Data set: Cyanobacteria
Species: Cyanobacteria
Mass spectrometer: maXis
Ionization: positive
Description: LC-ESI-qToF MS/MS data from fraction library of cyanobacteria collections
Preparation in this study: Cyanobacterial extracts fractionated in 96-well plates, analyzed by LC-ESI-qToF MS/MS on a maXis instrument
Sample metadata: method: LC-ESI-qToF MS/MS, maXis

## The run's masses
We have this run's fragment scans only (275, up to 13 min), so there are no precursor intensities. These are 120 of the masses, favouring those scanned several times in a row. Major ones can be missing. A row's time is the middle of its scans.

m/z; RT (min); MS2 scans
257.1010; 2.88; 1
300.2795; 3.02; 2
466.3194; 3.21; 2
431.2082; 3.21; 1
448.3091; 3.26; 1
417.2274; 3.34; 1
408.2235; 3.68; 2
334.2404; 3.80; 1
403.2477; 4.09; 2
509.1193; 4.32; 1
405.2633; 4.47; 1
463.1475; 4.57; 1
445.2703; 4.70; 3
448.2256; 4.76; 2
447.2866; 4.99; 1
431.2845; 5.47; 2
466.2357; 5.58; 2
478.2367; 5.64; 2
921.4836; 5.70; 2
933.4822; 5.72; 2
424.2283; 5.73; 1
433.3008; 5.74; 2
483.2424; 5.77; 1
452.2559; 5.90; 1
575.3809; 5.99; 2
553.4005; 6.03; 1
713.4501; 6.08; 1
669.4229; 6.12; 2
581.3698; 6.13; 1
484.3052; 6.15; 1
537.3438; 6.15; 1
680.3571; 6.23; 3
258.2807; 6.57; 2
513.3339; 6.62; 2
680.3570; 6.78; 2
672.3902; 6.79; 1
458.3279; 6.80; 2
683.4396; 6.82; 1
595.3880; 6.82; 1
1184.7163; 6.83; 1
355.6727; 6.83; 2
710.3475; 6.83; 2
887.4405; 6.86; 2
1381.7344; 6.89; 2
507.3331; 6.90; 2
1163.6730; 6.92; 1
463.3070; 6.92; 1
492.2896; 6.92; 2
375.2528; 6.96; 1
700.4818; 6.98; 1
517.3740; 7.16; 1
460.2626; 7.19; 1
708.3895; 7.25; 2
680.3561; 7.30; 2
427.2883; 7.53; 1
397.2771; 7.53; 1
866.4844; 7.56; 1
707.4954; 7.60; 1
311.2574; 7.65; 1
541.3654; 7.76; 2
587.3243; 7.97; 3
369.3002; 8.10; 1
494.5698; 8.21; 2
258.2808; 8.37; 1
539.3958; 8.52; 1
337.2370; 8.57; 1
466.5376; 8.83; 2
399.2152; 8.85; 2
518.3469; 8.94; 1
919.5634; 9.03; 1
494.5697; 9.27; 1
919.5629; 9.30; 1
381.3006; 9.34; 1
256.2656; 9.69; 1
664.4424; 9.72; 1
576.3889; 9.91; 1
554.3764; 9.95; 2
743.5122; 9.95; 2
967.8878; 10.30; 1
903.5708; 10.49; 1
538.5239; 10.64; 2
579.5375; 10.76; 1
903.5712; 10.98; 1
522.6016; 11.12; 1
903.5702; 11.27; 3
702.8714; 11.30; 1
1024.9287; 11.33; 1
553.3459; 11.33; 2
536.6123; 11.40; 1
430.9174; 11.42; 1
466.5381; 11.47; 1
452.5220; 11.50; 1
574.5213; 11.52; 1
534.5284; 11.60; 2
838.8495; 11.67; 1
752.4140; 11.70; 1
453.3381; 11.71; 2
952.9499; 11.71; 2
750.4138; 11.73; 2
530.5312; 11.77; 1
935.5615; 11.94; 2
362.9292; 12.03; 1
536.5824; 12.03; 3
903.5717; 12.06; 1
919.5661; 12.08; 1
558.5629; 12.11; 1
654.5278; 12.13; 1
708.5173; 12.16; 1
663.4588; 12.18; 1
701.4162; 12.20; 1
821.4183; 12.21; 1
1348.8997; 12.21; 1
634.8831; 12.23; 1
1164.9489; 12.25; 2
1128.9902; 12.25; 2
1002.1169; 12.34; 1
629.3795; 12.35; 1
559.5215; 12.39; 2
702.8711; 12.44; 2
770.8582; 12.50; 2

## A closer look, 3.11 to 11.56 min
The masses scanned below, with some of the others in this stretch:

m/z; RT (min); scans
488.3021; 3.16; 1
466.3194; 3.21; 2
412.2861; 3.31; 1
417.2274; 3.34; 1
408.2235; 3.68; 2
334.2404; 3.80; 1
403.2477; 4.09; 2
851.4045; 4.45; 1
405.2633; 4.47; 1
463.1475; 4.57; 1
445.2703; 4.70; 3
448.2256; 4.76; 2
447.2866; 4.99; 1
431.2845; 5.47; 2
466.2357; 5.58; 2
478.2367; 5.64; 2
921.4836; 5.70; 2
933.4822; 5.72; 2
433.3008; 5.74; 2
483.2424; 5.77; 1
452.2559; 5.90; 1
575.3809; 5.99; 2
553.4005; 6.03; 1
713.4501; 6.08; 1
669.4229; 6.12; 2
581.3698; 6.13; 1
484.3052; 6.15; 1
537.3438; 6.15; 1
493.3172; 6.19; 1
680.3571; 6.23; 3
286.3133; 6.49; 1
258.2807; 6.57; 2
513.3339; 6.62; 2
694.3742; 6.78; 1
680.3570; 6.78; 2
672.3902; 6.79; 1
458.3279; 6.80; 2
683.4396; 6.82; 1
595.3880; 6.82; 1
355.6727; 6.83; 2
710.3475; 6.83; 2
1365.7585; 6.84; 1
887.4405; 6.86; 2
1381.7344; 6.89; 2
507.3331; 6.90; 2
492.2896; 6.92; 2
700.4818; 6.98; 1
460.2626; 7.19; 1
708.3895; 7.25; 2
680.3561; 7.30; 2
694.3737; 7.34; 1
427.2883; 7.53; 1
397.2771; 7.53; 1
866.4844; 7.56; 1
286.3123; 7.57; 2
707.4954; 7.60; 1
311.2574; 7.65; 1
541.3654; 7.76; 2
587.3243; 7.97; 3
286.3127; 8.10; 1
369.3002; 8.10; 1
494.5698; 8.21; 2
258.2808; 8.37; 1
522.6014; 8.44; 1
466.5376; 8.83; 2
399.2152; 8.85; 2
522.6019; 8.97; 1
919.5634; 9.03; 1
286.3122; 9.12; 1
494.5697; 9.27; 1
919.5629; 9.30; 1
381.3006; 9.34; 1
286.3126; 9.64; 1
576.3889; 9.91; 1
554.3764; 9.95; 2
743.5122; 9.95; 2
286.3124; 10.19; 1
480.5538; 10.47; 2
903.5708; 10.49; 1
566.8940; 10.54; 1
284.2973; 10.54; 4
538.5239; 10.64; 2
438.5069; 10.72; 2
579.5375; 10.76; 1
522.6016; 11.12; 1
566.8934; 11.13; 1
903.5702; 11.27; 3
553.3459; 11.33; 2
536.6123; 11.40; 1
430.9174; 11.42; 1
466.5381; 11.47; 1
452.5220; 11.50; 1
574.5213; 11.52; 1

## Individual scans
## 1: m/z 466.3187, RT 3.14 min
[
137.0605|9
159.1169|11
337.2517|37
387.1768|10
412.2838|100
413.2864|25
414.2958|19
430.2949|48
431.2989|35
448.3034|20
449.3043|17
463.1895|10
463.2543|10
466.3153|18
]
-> [M+H]+ of C26H43NO6; a weak lead is glycocholic acid, CC(CCC(=O)NCC(=O)O)C1CCC2C3C(O)CC4CC(O)CCC4(C)C3CC(O)C12C or something close to it. Confidence 0.54. Likely class: Steroids and steroid derivatives.
Peaks: 466.3153 C26H44NO6+ precursor | 448.3034 C26H42NO5+ | 430.2949 C26H40NO4+ | 412.2838 C26H38NO3+ | 337.2517 C24H33O+ | 159.1169 C12H15+ | 137.0605 C8H9O2+
Possible structures for C26H43NO6 [M+H]+ (probability): glycocholic acid, CC(CCC(=O)NCC(=O)O)C1CCC2C3C(O)CC4CC(O)CCC4(C)C3CC(O)C12C, p=10% | glycohyocholic acid, CC(CCC(=O)NCC(=O)O)C1CCC2C3C(O)C(O)C4CC(O)CCC4(C)C3CCC12C, p=8% | CC(CCC(=O)NCC(=O)O)C1CCC2C3(O)CCC4CC(O)CCC4(C)C3CC(O)C12C, p=5% | CC(CCC(=O)NCC(=O)O)C1CCC2C3CC(O)C4(O)CC(O)CCC4(C)C3CCC12C, p=4% | something else, p=73%

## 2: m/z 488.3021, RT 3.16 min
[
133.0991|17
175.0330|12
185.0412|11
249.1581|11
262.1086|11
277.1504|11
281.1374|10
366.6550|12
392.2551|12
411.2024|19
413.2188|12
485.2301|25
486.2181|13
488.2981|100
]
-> Appears at about the same time as scan 1, and the two masses fit one molecule, C26H43NO6, as [M+H]+ there and [M+Na]+ here. That would make the ion C26H43NNaO6+.
Peaks: 488.2981 C26H43NNaO6+ precursor | 262.1086 C14H16NO4+ | 185.0412 C6H10NaO5+

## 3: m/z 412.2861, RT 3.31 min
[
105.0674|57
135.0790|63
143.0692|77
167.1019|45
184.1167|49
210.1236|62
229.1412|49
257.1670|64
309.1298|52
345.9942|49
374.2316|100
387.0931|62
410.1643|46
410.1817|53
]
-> Best ion formula, uncertain: C24H39NNaO3+. This ion alone may not settle the call. Much of the strong signal is not assigned to this ion.

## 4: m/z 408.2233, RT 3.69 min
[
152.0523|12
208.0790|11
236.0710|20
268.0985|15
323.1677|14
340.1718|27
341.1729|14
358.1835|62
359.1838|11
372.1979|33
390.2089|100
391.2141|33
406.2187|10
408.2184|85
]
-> Best ion formula, uncertain: C22H34NO4S+. This scan alone may not settle the call. Confidence 0.89.
Peaks: 408.2184 C22H34NO4S+ precursor | 390.2089 C22H32NO3S+ | 372.1979 C22H30NO2S+ | 358.1835 C21H28NO2S+ | 340.1718 C21H26NOS+ | 323.1677 C18H27O3S+ | 268.0985 C13H18NO3S+ | 236.0710 C12H14NO2S+ | 208.0790 C11H14NOS+ | 152.0523 C8H10NS+

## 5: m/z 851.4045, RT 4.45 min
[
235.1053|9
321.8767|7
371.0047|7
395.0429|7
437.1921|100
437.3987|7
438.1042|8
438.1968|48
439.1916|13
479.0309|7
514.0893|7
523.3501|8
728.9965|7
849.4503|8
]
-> Best ion formula, uncertain: C48H60NaO12+. This scan alone may not settle the call. Confidence 0.76.

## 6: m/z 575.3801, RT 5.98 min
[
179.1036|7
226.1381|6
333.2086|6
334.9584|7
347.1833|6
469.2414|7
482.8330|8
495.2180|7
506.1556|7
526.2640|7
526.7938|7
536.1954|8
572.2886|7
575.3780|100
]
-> Best ion formula, uncertain: C28H56NaO10+. This ion alone may not settle the call.

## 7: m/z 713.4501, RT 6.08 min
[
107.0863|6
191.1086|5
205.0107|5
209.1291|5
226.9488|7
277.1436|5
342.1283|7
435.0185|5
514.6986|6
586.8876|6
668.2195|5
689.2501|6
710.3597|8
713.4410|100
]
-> Best ion formula, uncertain: C36H66NaO12+. This ion alone may not settle the call.

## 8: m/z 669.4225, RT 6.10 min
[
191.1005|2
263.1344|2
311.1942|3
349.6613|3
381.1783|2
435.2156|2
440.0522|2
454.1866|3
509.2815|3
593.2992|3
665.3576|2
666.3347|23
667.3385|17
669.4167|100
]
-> Best ion formula, uncertain: C34H62NaO11+. This ion alone may not settle the call.

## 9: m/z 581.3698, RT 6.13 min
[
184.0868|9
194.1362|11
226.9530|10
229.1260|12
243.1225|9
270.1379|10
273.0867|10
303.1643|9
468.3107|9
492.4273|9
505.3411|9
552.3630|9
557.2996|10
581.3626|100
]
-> Composition C30H54NaO9+; not identified further. This ion alone may not settle the call.

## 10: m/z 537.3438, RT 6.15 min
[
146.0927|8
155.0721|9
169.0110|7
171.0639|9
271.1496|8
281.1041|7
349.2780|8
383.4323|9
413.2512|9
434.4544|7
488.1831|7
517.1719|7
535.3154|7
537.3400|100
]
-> Best ion formula, uncertain: C28H50NaO8+. This ion alone may not settle the call.

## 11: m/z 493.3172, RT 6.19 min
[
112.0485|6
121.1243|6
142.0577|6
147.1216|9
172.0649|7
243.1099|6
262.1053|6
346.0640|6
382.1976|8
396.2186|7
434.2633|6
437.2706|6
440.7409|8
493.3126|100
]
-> Best ion formula, uncertain: C26H46NaO7+. This ion alone may not settle the call.

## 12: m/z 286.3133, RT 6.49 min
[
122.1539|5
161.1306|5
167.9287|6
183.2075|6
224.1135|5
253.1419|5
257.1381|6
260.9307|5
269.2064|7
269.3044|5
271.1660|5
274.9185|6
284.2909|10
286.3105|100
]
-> Best ion formula, uncertain: C18H40NO+. This scan alone may not settle the call.

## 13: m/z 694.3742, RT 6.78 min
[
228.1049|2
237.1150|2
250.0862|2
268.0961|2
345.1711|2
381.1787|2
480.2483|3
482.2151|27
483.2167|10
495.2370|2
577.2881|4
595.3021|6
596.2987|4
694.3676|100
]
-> Best ion formula, uncertain: C36H53N3NaO9+. This scan alone may not settle the call. Confidence 0.51.
Possible structures for C36H53N3O9 [M+Na]+ (probability): palmyramide A, CCCC1OC(=O)C(C(C)C)N=C(O)C(C(C)C)N(C)C(=O)C2CCCN2C(=O)C(Cc2ccccc2)OC(=O)C(C)OC(=O)C1(C)C, p=20% | something else, p=80%

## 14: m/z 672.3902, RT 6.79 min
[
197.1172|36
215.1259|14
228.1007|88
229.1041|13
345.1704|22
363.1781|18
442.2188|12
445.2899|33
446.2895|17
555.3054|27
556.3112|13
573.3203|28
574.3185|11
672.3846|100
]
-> Likely palmyramide A, CCCC1OC(=O)C(C(C)C)N=C(O)C(C(C)C)N(C)C(=O)C2CCCN2C(=O)C(Cc2ccccc2)OC(=O)C(C)OC(=O)C1(C)C or a close isomer (C36H53N3O9, [M+H]+). Confidence 0.88. Likely class: Peptidomimetics.
Peaks: 672.3846 C36H54N3O9+ precursor | 573.3203 C31H45N2O8+ | 555.3054 C31H43N2O7+ | 345.1704 C20H25O5+ | 228.1007 C14H14NO2+ | 197.1172 C11H17O3+
Possible structures for C36H53N3O9 [M+H]+ (probability): palmyramide A, CCCC1OC(=O)C(C(C)C)N=C(O)C(C(C)C)N(C)C(=O)C2CCCN2C(=O)C(Cc2ccccc2)OC(=O)C(C)OC(=O)C1(C)C, p=36% | something else, p=64%

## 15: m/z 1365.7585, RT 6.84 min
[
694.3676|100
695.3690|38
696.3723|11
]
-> Elutes with scan 14, and the two masses fit one molecule, C36H53N3O9, as [M+H]+ there and [2M+Na]+ here. So this ion is probably C72H106N6NaO18+.

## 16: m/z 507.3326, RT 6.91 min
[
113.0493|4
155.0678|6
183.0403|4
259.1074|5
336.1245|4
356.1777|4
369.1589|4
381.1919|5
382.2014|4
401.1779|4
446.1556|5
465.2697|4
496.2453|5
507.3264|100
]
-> Composition C27H48NaO7+; not identified further. This ion alone may not settle the call.

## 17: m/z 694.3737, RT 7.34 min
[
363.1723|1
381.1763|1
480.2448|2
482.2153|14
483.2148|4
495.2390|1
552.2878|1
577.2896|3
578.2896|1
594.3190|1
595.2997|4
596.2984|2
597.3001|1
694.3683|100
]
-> [M+Na]+ of C36H53N3O9, probably palmyramide A, CCCC1OC(=O)C(C(C)C)N=C(O)C(C(C)C)N(C)C(=O)C2CCCN2C(=O)C(Cc2ccccc2)OC(=O)C(C)OC(=O)C1(C)C. Confidence 0.72.
Possible structures for C36H53N3O9 [M+Na]+ (probability): palmyramide A, CCCC1OC(=O)C(C(C)C)N=C(O)C(C(C)C)N(C)C(=O)C2CCCN2C(=O)C(Cc2ccccc2)OC(=O)C(C)OC(=O)C1(C)C, p=72% | something else, p=28%

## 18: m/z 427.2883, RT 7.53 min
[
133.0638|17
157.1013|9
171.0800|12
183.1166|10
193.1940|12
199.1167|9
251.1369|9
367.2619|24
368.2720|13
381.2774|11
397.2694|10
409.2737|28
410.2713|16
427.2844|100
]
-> Best ion formula, uncertain: C27H39O4+. Confidence 0.53.
Peaks: 427.2844 C27H39O4+ precursor | 409.2737 C27H37O3+ | 397.2694 C26H37O3+ | 381.2774 C26H37O2+ | 367.2619 C25H35O2+ | 193.1940 C14H25+ | 183.1166 C14H15+ | 171.0800 C12H11O+ | 157.1013 C12H13+ | 133.0638 C9H9O+

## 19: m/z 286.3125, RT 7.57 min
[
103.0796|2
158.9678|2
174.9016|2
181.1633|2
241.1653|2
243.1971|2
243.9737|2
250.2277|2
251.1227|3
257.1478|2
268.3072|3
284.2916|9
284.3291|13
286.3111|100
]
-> Composition C18H40NO+; not identified further. This scan alone may not settle the call.

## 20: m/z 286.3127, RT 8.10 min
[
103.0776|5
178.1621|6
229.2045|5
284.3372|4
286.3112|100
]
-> Best ion formula, uncertain: C18H40NO+. This scan alone may not settle the call.

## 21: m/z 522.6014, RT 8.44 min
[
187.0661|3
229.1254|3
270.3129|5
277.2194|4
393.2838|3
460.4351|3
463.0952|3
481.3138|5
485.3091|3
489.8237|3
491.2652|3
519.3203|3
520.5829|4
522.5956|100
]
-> Best ion formula, uncertain: C36H76N+. This scan alone may not settle the call.

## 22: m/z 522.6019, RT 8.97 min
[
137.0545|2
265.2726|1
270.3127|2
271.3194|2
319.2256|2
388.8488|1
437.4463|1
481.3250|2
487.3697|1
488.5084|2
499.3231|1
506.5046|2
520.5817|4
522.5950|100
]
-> Best ion formula, uncertain: C36H76N+. This scan alone may not settle the call.

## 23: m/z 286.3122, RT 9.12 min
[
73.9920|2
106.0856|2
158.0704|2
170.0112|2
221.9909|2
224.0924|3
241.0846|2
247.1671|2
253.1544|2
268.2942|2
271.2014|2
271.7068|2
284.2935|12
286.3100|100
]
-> Composition C18H40NO+; not identified further. This scan alone may not settle the call.

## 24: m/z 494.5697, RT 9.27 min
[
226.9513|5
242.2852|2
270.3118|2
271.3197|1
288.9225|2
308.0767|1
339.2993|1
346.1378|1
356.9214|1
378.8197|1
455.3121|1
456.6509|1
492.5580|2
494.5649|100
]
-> Best ion formula, uncertain: C34H72N+. This scan alone may not settle the call.

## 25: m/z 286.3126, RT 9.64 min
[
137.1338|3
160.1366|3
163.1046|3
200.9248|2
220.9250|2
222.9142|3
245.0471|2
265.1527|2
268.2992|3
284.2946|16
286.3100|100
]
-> Composition C18H40NO+; not identified further. This scan alone may not settle the call.

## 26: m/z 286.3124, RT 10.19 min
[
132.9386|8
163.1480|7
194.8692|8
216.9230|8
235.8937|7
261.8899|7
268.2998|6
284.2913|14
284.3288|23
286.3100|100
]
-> Best ion formula, uncertain: C18H40NO+. This scan alone may not settle the call.

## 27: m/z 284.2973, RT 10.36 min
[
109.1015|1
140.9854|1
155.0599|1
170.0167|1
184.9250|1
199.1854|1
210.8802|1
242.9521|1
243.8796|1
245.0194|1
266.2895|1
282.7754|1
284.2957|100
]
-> Best ion formula, uncertain: C18H38NO+. This scan alone may not settle the call.

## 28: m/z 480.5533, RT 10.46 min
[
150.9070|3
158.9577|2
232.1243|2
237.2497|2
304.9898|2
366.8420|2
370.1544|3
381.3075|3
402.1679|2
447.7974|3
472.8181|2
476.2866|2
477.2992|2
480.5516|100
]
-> Best ion formula, uncertain: C33H70N+. This scan alone may not settle the call.

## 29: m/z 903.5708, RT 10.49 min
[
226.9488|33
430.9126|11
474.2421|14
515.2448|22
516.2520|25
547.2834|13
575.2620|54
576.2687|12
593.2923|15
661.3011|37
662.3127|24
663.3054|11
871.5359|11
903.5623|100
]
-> [M+H]+ of C55H74N4O7; a weak lead is C=Cc1c(C)c2cc3nc(c4c5nc(cc6[nH]c(cc1[nH]2)c(C)c6CC)C(C)=C5C(=O)OC4(O)C(=O)OC)C(CCC(=O)OCC=C(C)CCCC(C)CCCC(C)CCCC(C)C)C3C or something close to it. This scan alone may not settle the call. Confidence 0.57.
Peaks: 903.5623 C55H75N4O7+ precursor | 871.5359 C54H71N4O6+ | 662.3127 C41H44NO7+ | 661.3011 C39H41N4O6+ | 575.2620 C35H35N4O4+

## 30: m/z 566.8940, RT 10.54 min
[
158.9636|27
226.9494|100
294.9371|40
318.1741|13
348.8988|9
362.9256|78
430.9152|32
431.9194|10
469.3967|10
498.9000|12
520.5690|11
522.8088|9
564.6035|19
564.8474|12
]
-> Likely inorganic or metal-containing ion. This scan alone may not settle the call. Confidence 0.52.

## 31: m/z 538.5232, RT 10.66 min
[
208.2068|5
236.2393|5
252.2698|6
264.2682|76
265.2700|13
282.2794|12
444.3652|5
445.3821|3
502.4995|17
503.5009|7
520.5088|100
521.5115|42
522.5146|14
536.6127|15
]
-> Tentatively the lipid Cer 34:1;O2 (C34H67NO3, [M+H]+). Confidence 0.59.
Peaks: 520.5088 C34H66NO2+ | 502.4995 C34H64NO+ | 282.2794 C18H36NO+ | 264.2682 C18H34N+ | 252.2698 C17H34N+ | 236.2393 C16H30N+ | 208.2068 C14H26N+

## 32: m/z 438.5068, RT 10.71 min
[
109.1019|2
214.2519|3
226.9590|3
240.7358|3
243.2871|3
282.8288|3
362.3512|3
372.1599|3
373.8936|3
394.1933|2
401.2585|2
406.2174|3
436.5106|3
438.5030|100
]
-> Best ion formula, uncertain: C30H64N+. This scan alone may not settle the call.

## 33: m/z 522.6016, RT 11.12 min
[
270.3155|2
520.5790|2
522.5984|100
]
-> Best ion formula, uncertain: C36H76N+. This scan alone may not settle the call.

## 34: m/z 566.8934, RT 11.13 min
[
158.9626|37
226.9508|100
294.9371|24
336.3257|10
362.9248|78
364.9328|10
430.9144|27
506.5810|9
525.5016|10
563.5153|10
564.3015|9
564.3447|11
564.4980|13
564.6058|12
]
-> Likely salt cluster ion. This scan alone may not settle the call. Confidence 0.67.

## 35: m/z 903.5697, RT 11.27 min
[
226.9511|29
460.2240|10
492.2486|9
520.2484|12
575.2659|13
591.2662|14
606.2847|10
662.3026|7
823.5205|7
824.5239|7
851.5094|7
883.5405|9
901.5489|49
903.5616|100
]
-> Ion C55H75N4O7+, likely [M+H]+ of C55H74N4O7; structure open. Confidence 0.76. Likely class: Tetrapyrroles and derivatives. This scan alone may not settle the call.
Peaks: 903.5616 C55H75N4O7+ precursor | 851.5094 C54H67N4O5+ | 606.2847 C38H40NO6+ | 591.2662 C35H35N4O5+ | 575.2659 C35H35N4O4+
Possible structures for C55H74N4O7 [M+H]+ (probability): C=Cc1c(C)c2cc3nc(c4c5nc(cc6[nH]c(cc1[nH]2)c(C)c6CC)C(C)=C5C(=O)OC4(O)C(=O)OC)C(CCC(=O)OCC=C(C)CCCC(C)CCCC(C)CCCC(C)C)C3C, p=9% | CCC1=C(C)C2=NC1=CC1=C(C)C3=C(O)C(O)(C(=O)OC)C(=C4NC(=CC5=NC(=C2)C(C(C)=O)=C5C)C(C)C4CCC(=O)OCC=C(C)CCCC(C)CCCC(C)CCCC(C)C)C3=N1, p=3% | something else, p=88%

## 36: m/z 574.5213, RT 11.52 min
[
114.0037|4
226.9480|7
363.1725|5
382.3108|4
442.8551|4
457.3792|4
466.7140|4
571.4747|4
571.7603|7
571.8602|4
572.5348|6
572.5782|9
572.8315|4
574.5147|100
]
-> Best ion formula, uncertain: C35H69NNaO3+. This ion alone may not settle the call.

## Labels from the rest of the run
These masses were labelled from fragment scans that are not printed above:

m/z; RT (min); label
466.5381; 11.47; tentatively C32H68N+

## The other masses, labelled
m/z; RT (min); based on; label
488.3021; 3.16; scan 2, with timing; probably [M+Na]+ of the molecule that gives 466.3194 (tentatively glycocholic acid or an isomer)
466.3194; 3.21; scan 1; tentatively glycocholic acid or an isomer, C26H43NO6 [M+H]+
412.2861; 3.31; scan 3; tentatively C24H39NNaO3+ (the spectrum may be mixed)
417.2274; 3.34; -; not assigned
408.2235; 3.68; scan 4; tentatively C22H34NO4S+
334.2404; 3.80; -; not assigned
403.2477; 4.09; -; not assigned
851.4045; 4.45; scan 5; tentatively C48H60NaO12+
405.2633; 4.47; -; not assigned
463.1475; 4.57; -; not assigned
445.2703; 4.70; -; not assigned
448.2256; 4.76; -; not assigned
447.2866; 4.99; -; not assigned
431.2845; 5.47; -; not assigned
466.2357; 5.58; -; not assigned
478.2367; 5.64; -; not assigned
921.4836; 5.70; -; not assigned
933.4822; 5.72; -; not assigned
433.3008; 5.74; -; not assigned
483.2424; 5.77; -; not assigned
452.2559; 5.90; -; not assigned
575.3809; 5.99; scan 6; tentatively C28H56NaO10+
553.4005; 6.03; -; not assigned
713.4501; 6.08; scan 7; tentatively C36H66NaO12+, in a PEG-type series, so probably a contaminant
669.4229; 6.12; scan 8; tentatively C34H62NaO11+, in a PEG-type series, so probably a contaminant
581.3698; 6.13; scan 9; probably C30H54NaO9+, in a PEG-type series, so probably a contaminant
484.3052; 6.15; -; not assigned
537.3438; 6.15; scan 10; tentatively C28H50NaO8+, in a PEG-type series, so probably a contaminant
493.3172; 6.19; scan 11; tentatively C26H46NaO7+, in a PEG-type series, so probably a contaminant
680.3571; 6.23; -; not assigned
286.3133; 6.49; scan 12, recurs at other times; tentatively C18H40NO+ (perhaps background, or a peak's tail)
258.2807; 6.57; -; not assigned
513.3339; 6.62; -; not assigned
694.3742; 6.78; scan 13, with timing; probably [M+Na]+ of the molecule that gives 672.3902 (likely palmyramide A or an isomer)
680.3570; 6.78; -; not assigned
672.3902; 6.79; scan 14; likely palmyramide A or an isomer, C36H53N3O9 [M+H]+
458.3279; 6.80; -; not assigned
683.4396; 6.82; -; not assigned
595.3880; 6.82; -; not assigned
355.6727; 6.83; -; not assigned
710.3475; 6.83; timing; probably [M+K]+ of the molecule that gives 672.3902 (likely palmyramide A or an isomer)
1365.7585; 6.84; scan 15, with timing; probably [2M+Na]+ of the molecule that gives 672.3902 (likely palmyramide A or an isomer)
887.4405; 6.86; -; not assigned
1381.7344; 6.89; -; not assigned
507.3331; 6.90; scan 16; probably C27H48NaO7+
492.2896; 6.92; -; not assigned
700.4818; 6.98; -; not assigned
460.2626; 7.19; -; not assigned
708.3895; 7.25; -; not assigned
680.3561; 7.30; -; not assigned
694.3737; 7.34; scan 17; likely palmyramide A, C36H53N3O9 [M+Na]+
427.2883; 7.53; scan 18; tentatively C27H39O4+
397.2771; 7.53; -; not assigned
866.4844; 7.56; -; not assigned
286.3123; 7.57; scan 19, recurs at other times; probably C18H40NO+ (perhaps background, or a peak's tail)
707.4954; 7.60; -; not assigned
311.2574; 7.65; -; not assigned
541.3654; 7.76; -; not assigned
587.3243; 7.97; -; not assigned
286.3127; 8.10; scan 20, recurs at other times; tentatively C18H40NO+ (perhaps background, or a peak's tail)
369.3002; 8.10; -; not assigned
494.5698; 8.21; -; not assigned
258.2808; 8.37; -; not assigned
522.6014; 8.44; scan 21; tentatively C36H76N+
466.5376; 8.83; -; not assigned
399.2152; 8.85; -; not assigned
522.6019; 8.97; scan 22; tentatively C36H76N+
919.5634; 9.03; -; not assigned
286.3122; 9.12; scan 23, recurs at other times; probably C18H40NO+ (perhaps background, or a peak's tail)
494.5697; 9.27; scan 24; tentatively C34H72N+
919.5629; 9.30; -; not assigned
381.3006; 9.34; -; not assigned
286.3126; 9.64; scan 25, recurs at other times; probably C18H40NO+ (perhaps background, or a peak's tail)
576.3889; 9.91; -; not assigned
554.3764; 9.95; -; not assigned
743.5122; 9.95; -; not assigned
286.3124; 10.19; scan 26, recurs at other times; tentatively C18H40NO+ (perhaps background, or a peak's tail)
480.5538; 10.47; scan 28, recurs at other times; tentatively C33H70N+ (perhaps background, or a peak's tail)
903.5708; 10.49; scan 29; tentatively C=Cc1c(C)c2cc3nc(c4c5nc(cc6[nH]c(cc1[nH]2)c(C)c6CC)C(C)=C5C(=O)OC4(O)C(=O)OC)C(CCC(=O)OCC=C(C)CCCC(C)CCCC(C)CCCC(C)C)C3C or an isomer, C55H74N4O7 [M+H]+
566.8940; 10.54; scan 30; probably an inorganic or metal-containing ion
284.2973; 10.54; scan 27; tentatively C18H38NO+
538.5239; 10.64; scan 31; tentatively Cer 34:1;O2, C34H67NO3 [M+H]+
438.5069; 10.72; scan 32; tentatively C30H64N+
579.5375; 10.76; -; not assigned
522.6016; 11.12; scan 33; tentatively C36H76N+
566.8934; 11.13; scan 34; probably a salt cluster ion
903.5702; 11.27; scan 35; probably C55H74N4O7 [M+H]+
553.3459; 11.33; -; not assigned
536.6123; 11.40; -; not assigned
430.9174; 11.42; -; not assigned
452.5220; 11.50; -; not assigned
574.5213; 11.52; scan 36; tentatively C35H69NNaO3+

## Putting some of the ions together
- At 3.21 min, 2 masses probably come from one molecule, tentatively glycocholic acid or an isomer (C26H43NO6): 466.3194 [M+H]+ and 488.3021 [M+Na]+.
- At 6.79 min, 4 masses probably come from one molecule, likely palmyramide A or an isomer (C36H53N3O9): 672.3902 [M+H]+, 694.3742 [M+Na]+, 710.3475 [M+K]+ and 1365.7585 [2M+Na]+.